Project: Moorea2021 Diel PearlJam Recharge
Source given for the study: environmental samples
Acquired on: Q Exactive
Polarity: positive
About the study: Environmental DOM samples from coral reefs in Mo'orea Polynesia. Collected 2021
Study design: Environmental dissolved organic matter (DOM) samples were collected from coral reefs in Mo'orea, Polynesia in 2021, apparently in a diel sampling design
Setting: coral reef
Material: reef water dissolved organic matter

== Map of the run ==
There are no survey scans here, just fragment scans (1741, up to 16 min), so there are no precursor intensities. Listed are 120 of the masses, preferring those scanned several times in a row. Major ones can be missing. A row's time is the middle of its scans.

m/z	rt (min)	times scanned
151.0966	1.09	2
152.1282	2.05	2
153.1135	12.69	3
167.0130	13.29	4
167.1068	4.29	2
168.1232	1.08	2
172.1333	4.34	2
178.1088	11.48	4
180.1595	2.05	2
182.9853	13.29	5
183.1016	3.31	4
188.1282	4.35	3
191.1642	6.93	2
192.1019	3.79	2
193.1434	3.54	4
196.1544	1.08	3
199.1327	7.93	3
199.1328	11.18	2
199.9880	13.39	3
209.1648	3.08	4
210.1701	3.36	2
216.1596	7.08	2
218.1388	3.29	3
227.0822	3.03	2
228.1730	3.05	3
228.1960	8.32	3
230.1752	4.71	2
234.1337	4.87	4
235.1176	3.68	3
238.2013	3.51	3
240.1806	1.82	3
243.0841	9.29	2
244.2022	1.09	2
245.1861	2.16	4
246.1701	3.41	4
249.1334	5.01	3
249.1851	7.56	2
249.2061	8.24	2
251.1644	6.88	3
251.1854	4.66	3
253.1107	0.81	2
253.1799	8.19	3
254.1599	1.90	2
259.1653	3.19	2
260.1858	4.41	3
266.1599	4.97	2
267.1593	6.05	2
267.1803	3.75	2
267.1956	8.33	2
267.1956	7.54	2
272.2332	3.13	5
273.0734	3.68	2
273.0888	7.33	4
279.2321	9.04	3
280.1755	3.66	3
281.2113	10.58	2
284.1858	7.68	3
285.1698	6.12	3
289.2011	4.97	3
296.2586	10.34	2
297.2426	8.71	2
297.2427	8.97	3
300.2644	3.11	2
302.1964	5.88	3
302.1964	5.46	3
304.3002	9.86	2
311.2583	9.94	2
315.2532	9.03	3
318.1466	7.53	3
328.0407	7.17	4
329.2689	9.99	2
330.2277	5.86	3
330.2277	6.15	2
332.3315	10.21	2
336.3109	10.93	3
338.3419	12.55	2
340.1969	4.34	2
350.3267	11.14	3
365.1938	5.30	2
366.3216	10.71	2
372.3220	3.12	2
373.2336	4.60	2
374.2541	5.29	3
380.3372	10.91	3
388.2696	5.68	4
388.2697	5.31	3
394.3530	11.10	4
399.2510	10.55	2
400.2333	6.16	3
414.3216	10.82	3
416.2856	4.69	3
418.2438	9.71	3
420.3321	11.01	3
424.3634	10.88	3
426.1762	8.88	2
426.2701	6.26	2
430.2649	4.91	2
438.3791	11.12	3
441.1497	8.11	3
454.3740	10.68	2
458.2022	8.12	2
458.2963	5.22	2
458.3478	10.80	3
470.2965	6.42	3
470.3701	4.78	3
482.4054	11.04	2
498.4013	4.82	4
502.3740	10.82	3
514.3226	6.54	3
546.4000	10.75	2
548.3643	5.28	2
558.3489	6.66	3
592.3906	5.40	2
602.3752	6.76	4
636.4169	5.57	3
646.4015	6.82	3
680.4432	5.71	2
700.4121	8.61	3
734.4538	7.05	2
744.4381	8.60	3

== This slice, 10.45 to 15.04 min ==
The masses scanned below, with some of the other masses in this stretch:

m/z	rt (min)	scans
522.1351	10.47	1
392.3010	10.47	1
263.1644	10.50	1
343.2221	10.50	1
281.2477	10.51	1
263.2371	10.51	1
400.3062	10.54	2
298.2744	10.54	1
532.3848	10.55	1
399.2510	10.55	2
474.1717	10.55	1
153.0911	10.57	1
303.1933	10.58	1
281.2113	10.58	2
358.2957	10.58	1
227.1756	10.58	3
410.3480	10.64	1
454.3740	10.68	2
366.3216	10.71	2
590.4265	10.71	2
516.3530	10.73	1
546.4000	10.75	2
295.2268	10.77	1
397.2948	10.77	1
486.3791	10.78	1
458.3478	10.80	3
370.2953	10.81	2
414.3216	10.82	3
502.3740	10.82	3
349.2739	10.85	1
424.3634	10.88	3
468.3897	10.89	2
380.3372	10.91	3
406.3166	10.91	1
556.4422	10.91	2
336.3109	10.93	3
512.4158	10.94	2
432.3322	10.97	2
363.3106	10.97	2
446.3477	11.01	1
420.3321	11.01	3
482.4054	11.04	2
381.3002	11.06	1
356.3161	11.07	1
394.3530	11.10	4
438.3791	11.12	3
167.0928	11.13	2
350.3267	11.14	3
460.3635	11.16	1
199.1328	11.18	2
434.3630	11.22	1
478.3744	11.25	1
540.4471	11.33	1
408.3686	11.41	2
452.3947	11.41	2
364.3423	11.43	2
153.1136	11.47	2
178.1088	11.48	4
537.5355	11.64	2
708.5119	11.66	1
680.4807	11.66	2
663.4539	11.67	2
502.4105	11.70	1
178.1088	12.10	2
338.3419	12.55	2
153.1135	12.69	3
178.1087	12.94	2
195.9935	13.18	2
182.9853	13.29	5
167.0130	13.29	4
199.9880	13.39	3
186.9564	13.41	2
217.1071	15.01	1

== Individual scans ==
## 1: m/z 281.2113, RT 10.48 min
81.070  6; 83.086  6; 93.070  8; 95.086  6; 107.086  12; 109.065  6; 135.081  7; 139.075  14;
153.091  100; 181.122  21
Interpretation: The ion is C17H29O3+.
Assigned peaks:
- 81.070: C6H9+
- 83.086: C6H11+
- 93.070: C7H9+
- 95.086: C7H11+
- 107.086: C8H11+
- 109.065: C7H9O+
- 135.081: C9H11O+
- 139.075: C8H11O2+
- 153.091: C9H13O2+
- 181.122: C11H17O2+

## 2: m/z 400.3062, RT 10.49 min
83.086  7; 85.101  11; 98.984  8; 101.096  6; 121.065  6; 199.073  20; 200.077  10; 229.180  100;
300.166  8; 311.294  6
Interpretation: Ion C22H42NO5+, likely [M+NH4]+ of C22H38O5; structure open.
Structure candidates for C22H38O5 [M+NH4]+, most likely first:
- Triton X-45(n=4), CC(C)(C)CC(C)(C)c1ccc(OCCOCCOCCOCCO)cc1 11%
- other 89%
Assigned peaks:
- 83.086: C6H11+
- 85.101: C6H13+
- 101.096: C6H13O+
- 121.065: C8H9O+
- 229.180: C13H25O3+
- 311.294: C20H39O2+

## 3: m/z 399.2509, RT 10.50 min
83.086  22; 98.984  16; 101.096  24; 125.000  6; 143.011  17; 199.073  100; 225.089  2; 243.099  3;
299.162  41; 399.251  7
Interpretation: Putatively Tri(butoxyethyl)phosphate (C18H39O7P, [M+H]+): CCCCOCCOP(=O)(OCCOCCCC)OCCOCCCC.
Assigned peaks:
- 83.086: C6H11+
- 98.984: H4O4P+
- 101.096: C6H13O+ (piece *CCOCCCC)
- 125.000: C2H6O4P+
- 143.011: C2H8O5P+
- 199.073: C6H16O5P+
- 225.089: C8H18O5P+
- 243.099: C8H20O6P+
- 299.162: C12H28O6P+ (piece *OP(=O)(OCCOCCCC)OCCOCCCC)
- 399.251: C18H40O7P+ precursor

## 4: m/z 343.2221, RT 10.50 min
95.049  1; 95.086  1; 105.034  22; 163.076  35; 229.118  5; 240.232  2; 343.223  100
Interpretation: Ranked ion formulas (unconfirmed): C17H31N2O5+, score 0.55. The first would be C17H30N2O5 as [M+H]+. Assuming C17H31N2O5+: peaks explained: 240.232 C15H30NO+, 229.118 C10H17N2O4+, 163.076 C10H11O2+, 105.034 C7H5O+.

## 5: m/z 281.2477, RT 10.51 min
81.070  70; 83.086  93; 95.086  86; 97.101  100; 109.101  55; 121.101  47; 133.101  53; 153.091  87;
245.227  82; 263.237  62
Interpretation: The ion is C18H33O2+.
Assigned peaks:
- 81.070: C6H9+
- 83.086: C6H11+
- 95.086: C7H11+
- 97.101: C7H13+
- 109.101: C8H13+
- 121.101: C9H13+
- 133.101: C10H13+
- 153.091: C9H13O2+
- 245.227: C18H29+
- 263.237: C18H31O+

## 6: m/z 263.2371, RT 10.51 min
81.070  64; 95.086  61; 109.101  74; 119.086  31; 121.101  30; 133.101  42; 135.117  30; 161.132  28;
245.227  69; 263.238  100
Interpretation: The ion is C18H31O+.
Assigned peaks:
- 81.070: C6H9+
- 95.086: C7H11+
- 109.101: C8H13+
- 119.086: C9H11+
- 121.101: C9H13+
- 133.101: C10H13+
- 135.117: C10H15+
- 161.132: C12H17+
- 245.227: C18H29+
- 263.238: C18H31O+ precursor

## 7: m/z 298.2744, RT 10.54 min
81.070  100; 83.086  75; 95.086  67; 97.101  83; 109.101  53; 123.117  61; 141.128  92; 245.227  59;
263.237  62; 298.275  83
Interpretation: The ion is C18H36NO2+.
Assigned peaks:
- 81.070: C6H9+
- 83.086: C6H11+
- 95.086: C7H11+
- 97.101: C7H13+
- 109.101: C8H13+
- 123.117: C9H15+
- 141.128: C9H17O+
- 245.227: C18H29+
- 263.237: C18H31O+
- 298.275: C18H36NO2+ precursor

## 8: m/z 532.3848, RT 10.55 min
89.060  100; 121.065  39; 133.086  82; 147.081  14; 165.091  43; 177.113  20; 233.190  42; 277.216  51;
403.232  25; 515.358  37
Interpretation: Likely CC(C)(C)CC(C)(C)c1ccc(OCCOCCOCCOCCOCCOCCOCCO)cc1 (C28H50O8, [M+NH4]+).
Structure candidates for C28H50O8 [M+NH4]+, most likely first:
- CC(C)(C)CC(C)(C)c1ccc(OCCOCCOCCOCCOCCOCCOCCO)cc1 72%
- other 28%
Assigned peaks:
- 121.065: C8H9O+
- 147.081: C10H11O+
- 165.091: C10H13O2+
- 233.190: C16H25O+ (piece *CCOc1ccc(C(C)(C)CC(C)(C)C)cc1)
- 277.216: C18H29O2+ (piece *CCOCCOc1ccc(C(C)(C)CC(C)(C)C)cc1)
- 403.232: C20H35O8+ (piece *c1ccc(OCCOCCOCCOCCOCCOCCOCCO)cc1)
- 515.358: C28H51O8+

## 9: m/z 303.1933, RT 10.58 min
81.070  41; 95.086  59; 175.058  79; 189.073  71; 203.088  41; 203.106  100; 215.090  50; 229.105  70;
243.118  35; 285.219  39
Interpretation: The ion is C17H28NaO3+. This ion alone may not settle the call.

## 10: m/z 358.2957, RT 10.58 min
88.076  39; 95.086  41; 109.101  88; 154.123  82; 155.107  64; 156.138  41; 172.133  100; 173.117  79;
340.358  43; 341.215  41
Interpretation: The ion is C20H40NO4+.
Assigned peaks:
- 88.076: C4H10NO+
- 95.086: C7H11+
- 109.101: C8H13+
- 154.123: C9H16NO+
- 155.107: C9H15O2+
- 156.138: C9H18NO+
- 172.133: C9H18NO2+
- 173.117: C9H17O3+

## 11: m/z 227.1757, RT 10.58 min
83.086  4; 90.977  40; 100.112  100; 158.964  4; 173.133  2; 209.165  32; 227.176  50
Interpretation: Tentatively 1,8-diazacyclotetradecane-2,7-dione, O=C1CCCCC(=O)NCCCCCCN1 (C12H22N2O2, [M+H]+).
Structure candidates for C12H22N2O2 [M+H]+, most likely first:
- 1,8-diazacyclotetradecane-2,7-dione, O=C1CCCCC(=O)NCCCCCCN1 65%
- other 35%
Assigned peaks:
- 100.112: C6H14N+
- 209.165: C12H21N2O+
- 227.176: C12H23N2O2+ precursor

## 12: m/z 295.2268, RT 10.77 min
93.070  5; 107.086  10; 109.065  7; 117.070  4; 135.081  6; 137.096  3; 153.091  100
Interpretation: The ion is C18H31O3+.
Assigned peaks:
- 93.070: C7H9+
- 107.086: C8H11+
- 109.065: C7H9O+
- 135.081: C9H11O+
- 153.091: C9H13O2+

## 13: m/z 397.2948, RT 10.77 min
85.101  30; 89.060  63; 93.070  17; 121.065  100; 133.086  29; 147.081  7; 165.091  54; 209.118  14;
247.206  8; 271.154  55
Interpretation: The ion is C23H41O5+.
Assigned peaks:
- 85.101: C6H13+
- 93.070: C7H9+
- 121.065: C8H9O+
- 147.081: C10H11O+
- 165.091: C10H13O2+
- 209.118: C12H17O3+
- 247.206: C17H27O+
- 271.154: C14H23O5+

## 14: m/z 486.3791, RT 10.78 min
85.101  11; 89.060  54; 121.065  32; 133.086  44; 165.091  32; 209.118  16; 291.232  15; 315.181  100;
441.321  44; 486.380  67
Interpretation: Ion C27H52NO6+, likely [M+NH4]+ of C27H48O6; structure open.
Assigned peaks:
- 85.101: C6H13+
- 121.065: C8H9O+
- 165.091: C10H13O2+
- 209.118: C12H17O3+
- 315.181: C16H27O6+
- 441.321: C25H45O6+
- 486.380: C27H52NO6+ precursor

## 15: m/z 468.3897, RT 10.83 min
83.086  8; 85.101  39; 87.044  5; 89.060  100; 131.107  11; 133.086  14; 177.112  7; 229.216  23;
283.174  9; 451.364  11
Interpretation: Ion C24H54NO7+, likely [M+NH4]+ of C24H50O7; structure open. Class: Organooxygen compounds.
Assigned peaks:
- 83.086: C6H11+
- 85.101: C6H13+
- 87.044: C4H7O2+
- 131.107: C7H15O2+
- 229.216: C14H29O2+
- 451.364: C24H51O7+

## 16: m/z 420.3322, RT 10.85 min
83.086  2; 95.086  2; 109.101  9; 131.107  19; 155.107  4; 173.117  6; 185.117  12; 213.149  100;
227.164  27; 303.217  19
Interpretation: Ion C22H46NO6+, likely [M+NH4]+ of C22H42O6; structure open. Class: Fatty Acyls.
Assigned peaks:
- 109.101: C8H13+
- 131.107: C7H15O2+
- 173.117: C9H17O3+
- 185.117: C10H17O3+
- 213.149: C12H21O3+
- 227.164: C13H23O3+
- 303.217: C16H31O5+

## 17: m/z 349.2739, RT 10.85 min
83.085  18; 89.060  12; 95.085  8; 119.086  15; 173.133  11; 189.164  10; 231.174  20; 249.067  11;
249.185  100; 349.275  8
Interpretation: The ion is C22H37O3+.
Assigned peaks:
- 83.085: C6H11+
- 95.085: C7H11+
- 119.086: C9H11+
- 173.133: C13H17+
- 189.164: C14H21+
- 231.174: C16H23O+
- 249.185: C16H25O2+
- 349.275: C22H37O3+ precursor

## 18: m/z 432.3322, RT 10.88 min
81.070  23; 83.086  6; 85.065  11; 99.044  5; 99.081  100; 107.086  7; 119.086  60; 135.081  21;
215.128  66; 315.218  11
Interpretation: The ion is C23H46NO6+. This ion alone may not settle the call.
Assigned peaks:
- 81.070: C6H9+
- 83.086: C6H11+
- 85.065: C5H9O+
- 99.044: C5H7O2+
- 99.081: C6H11O+
- 107.086: C8H11+
- 119.086: C9H11+
- 135.081: C9H11O+
- 215.128: C11H19O4+
- 315.218: C17H31O5+

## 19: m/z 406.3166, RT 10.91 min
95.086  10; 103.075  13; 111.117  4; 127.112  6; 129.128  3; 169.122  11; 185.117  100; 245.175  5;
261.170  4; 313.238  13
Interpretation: Ion C21H44NO6+, likely [M+NH4]+ of C21H40O6; structure open.
Assigned peaks:
- 95.086: C7H11+
- 103.075: C5H11O2+
- 127.112: C8H15O+
- 169.122: C10H17O2+
- 185.117: C10H17O3+
- 245.175: C13H25O4+
- 313.238: C18H33O4+

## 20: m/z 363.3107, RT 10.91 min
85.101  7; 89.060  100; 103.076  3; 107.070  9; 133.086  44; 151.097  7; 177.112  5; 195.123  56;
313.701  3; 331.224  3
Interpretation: Ion C20H43O5+, likely [M+H]+ of C20H42O5; structure open. Class: Organooxygen compounds.
Assigned peaks:
- 85.101: C6H13+
- 107.070: C4H11O3+
- 151.097: C6H15O4+
- 195.123: C8H19O5+

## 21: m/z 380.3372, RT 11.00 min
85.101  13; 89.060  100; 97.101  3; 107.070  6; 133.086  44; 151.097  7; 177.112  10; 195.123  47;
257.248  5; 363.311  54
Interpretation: Elutes with scan 20, and the two masses fit one molecule, C20H42O5, as [M+H]+ there and [M+NH4]+ here. Likely 3,6,9,12-Tetraoxatetracosan-1-ol, CCCCCCCCCCCCOCCOCCOCCOCCO or a close isomer (C20H42O5, [M+NH4]+).
Assigned peaks:
- 85.101: C6H13+
- 107.070: C4H11O3+
- 151.097: C6H15O4+
- 195.123: C8H19O5+
- 363.311: C20H43O5+

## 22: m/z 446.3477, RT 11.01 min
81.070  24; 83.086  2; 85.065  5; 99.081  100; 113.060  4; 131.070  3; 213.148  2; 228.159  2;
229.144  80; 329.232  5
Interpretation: The ion is C24H48NO6+.
Assigned peaks:
- 81.070: C6H9+
- 85.065: C5H9O+
- 99.081: C6H11O+
- 113.060: C6H9O2+
- 229.144: C12H21O4+
- 329.232: C18H33O5+

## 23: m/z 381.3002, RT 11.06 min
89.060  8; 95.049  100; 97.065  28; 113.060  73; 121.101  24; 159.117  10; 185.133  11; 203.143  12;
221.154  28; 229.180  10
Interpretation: Ion formula probably C23H41O4+.
Assigned peaks:
- 95.049: C6H7O+
- 97.065: C6H9O+
- 113.060: C6H9O2+
- 121.101: C9H13+
- 159.117: C12H15+
- 185.133: C14H17+
- 203.143: C14H19O+
- 221.154: C14H21O2+
- 229.180: C13H25O3+

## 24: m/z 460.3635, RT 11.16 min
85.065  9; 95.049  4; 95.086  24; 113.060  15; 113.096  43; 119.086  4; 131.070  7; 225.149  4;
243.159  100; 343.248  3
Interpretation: The ion is C25H50NO6+.
Assigned peaks:
- 85.065: C5H9O+
- 95.086: C7H11+
- 113.060: C6H9O2+
- 113.096: C7H13O+
- 119.086: C9H11+
- 131.070: C6H11O3+
- 243.159: C13H23O4+

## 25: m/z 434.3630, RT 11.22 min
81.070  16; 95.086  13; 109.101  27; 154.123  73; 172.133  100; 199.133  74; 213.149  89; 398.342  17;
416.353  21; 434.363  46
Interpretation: Ion C27H48NO3+, likely [M+H]+ of C27H47NO3; structure open.
Assigned peaks:
- 81.070: C6H9+
- 95.086: C7H11+
- 109.101: C8H13+
- 154.123: C9H16NO+
- 172.133: C9H18NO2+
- 199.133: C11H19O3+
- 213.149: C12H21O3+
- 398.342: C27H44NO+
- 416.353: C27H46NO2+
- 434.363: C27H48NO3+ precursor

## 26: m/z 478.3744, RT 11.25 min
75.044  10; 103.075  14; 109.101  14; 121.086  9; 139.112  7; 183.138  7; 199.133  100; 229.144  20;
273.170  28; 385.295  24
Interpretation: Ion C25H52NO7+, likely [M+NH4]+ of C25H48O7; structure open.
Assigned peaks:
- 75.044: C3H7O2+
- 103.075: C5H11O2+
- 109.101: C8H13+
- 121.086: C5H13O3+
- 139.112: C9H15O+
- 183.138: C11H19O2+
- 199.133: C11H19O3+
- 229.144: C12H21O4+
- 385.295: C22H41O5+

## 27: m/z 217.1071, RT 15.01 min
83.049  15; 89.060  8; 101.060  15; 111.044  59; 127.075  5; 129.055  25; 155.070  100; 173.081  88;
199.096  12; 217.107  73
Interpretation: [M+H]+ of C10H16O5; a weak lead is Lactone G (AA-DEG), O=C1CCCCC(=O)OCCOCCO1 or something close to it.
Structure candidates for C10H16O5 [M+H]+, most likely first:
- Lactone G (AA-DEG), O=C1CCCCC(=O)OCCOCCO1 31%
- other 69%
Assigned peaks:
- 83.049: C5H7O+
- 89.060: C4H9O2+
- 101.060: C5H9O2+
- 111.044: C6H7O2+
- 127.075: C7H11O2+
- 129.055: C6H9O3+
- 155.070: C8H11O3+
- 173.081: C8H13O4+
- 199.096: C10H15O4+
- 217.107: C10H17O5+ precursor

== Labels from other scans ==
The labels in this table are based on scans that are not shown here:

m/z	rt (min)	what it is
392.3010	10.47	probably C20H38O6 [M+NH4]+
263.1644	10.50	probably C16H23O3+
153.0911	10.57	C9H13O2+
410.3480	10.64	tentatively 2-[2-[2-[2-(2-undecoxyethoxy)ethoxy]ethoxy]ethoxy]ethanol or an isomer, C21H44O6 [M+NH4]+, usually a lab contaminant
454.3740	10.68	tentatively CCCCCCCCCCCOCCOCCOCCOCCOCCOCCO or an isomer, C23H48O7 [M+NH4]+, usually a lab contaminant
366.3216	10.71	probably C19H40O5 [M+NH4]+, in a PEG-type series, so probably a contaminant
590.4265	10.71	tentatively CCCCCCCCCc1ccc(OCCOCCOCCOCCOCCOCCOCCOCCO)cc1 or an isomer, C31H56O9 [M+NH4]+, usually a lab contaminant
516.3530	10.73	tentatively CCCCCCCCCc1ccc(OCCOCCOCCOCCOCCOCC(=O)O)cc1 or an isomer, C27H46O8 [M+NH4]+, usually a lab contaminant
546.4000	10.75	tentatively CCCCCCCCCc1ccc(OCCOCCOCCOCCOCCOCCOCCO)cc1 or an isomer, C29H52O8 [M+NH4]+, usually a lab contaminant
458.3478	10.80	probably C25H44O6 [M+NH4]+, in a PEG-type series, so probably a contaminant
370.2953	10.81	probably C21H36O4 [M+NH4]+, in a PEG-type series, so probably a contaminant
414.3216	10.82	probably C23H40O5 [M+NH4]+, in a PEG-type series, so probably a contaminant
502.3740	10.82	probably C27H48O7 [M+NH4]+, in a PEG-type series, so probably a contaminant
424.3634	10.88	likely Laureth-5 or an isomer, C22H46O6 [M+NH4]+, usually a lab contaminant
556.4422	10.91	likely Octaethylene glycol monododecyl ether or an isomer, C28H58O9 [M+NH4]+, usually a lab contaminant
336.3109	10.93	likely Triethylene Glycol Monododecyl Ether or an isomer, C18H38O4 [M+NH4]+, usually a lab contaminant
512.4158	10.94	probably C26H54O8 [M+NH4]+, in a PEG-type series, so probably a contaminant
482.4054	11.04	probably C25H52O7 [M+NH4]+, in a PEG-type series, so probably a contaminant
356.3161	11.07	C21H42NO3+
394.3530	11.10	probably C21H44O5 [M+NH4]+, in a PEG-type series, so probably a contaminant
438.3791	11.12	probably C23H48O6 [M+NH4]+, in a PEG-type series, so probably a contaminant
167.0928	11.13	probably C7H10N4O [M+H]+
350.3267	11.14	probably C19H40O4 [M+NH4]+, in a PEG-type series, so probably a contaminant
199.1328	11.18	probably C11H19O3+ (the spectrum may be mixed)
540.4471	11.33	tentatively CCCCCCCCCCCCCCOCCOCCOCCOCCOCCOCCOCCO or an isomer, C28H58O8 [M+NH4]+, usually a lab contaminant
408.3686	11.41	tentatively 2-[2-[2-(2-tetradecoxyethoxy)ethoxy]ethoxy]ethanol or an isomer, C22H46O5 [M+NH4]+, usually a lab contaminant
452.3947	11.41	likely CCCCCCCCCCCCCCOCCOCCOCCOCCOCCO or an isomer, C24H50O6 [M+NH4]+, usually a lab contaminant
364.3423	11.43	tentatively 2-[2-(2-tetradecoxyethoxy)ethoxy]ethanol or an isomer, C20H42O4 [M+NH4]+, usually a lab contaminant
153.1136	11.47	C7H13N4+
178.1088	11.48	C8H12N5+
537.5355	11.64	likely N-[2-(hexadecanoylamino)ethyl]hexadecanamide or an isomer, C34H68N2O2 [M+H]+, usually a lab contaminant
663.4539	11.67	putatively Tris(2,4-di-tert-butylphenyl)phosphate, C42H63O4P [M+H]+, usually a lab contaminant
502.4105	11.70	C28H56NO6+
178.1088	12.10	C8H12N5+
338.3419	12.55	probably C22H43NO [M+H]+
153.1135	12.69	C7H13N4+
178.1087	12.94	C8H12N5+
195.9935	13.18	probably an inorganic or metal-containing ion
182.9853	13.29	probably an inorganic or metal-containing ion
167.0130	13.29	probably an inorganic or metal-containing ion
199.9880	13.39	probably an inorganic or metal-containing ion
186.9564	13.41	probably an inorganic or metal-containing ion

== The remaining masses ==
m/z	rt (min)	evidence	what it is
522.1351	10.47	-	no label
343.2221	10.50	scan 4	no label
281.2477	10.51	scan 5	C18H33O2+
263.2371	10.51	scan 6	C18H31O+
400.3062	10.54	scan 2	probably C22H38O5 [M+NH4]+
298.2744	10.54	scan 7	C18H36NO2+
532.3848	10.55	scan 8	likely CC(C)(C)CC(C)(C)c1ccc(OCCOCCOCCOCCOCCOCCOCCO)cc1, C28H50O8 [M+NH4]+, usually a lab contaminant
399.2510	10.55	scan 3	putatively Tri(butoxyethyl)phosphate, C18H39O7P [M+H]+, usually a lab contaminant
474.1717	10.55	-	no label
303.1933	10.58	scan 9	probably C17H28NaO3+
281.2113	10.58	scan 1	C17H29O3+
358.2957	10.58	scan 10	C20H40NO4+
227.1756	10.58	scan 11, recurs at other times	tentatively 1,8-diazacyclotetradecane-2,7-dione, C12H22N2O2 [M+H]+, usually a lab contaminant (perhaps background, or a peak's tail)
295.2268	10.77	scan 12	C18H31O3+
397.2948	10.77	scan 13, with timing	probably [M+H]+ of the molecule that gives 414.3216 (C23H40O5), in a PEG-type series, so probably a contaminant
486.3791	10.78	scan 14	probably C27H48O6 [M+NH4]+
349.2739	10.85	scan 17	C22H37O3+
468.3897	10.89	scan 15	probably C24H50O7 [M+NH4]+, in a PEG-type series, so probably a contaminant
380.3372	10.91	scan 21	likely 3,6,9,12-Tetraoxatetracosan-1-ol or an isomer, C20H42O5 [M+NH4]+, usually a lab contaminant
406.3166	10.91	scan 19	probably C21H40O6 [M+NH4]+
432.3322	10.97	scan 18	probably C23H46NO6+
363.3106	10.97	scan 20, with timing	probably [M+H]+ of the molecule that gives 380.3372 (likely 3,6,9,12-Tetraoxatetracosan-1-ol or an isomer), usually a lab contaminant
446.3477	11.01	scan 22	C24H48NO6+
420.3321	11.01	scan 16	probably C22H42O6 [M+NH4]+
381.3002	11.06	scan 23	tentatively C23H41O4+
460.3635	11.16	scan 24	C25H50NO6+
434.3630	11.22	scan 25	probably C27H47NO3 [M+H]+
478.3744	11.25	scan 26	probably C25H48O7 [M+NH4]+
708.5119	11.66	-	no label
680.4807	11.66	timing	probably [M+NH4]+ of the molecule that gives 663.4539 (putatively Tris(2,4-di-tert-butylphenyl)phosphate), usually a lab contaminant
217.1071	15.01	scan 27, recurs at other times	tentatively Lactone G (AA-DEG) or an isomer, C10H16O5 [M+H]+, usually a lab contaminant (perhaps background, or a peak's tail)

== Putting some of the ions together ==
- At 10.82 min, 2 masses probably come from one molecule, C23H40O5, in a PEG-type series, so probably a contaminant: 414.3216 [M+NH4]+ and 397.2948 [M+H]+.
- At 10.91 min, 2 masses probably come from one molecule, likely 3,6,9,12-Tetraoxatetracosan-1-ol or an isomer (C20H42O5), usually a lab contaminant: 380.3372 [M+NH4]+ and 363.3106 [M+H]+.
- At 11.67 min, 2 masses probably come from one molecule, putatively Tris(2,4-di-tert-butylphenyl)phosphate (C42H63O4P), usually a lab contaminant: 663.4539 [M+H]+ and 680.4807 [M+NH4]+.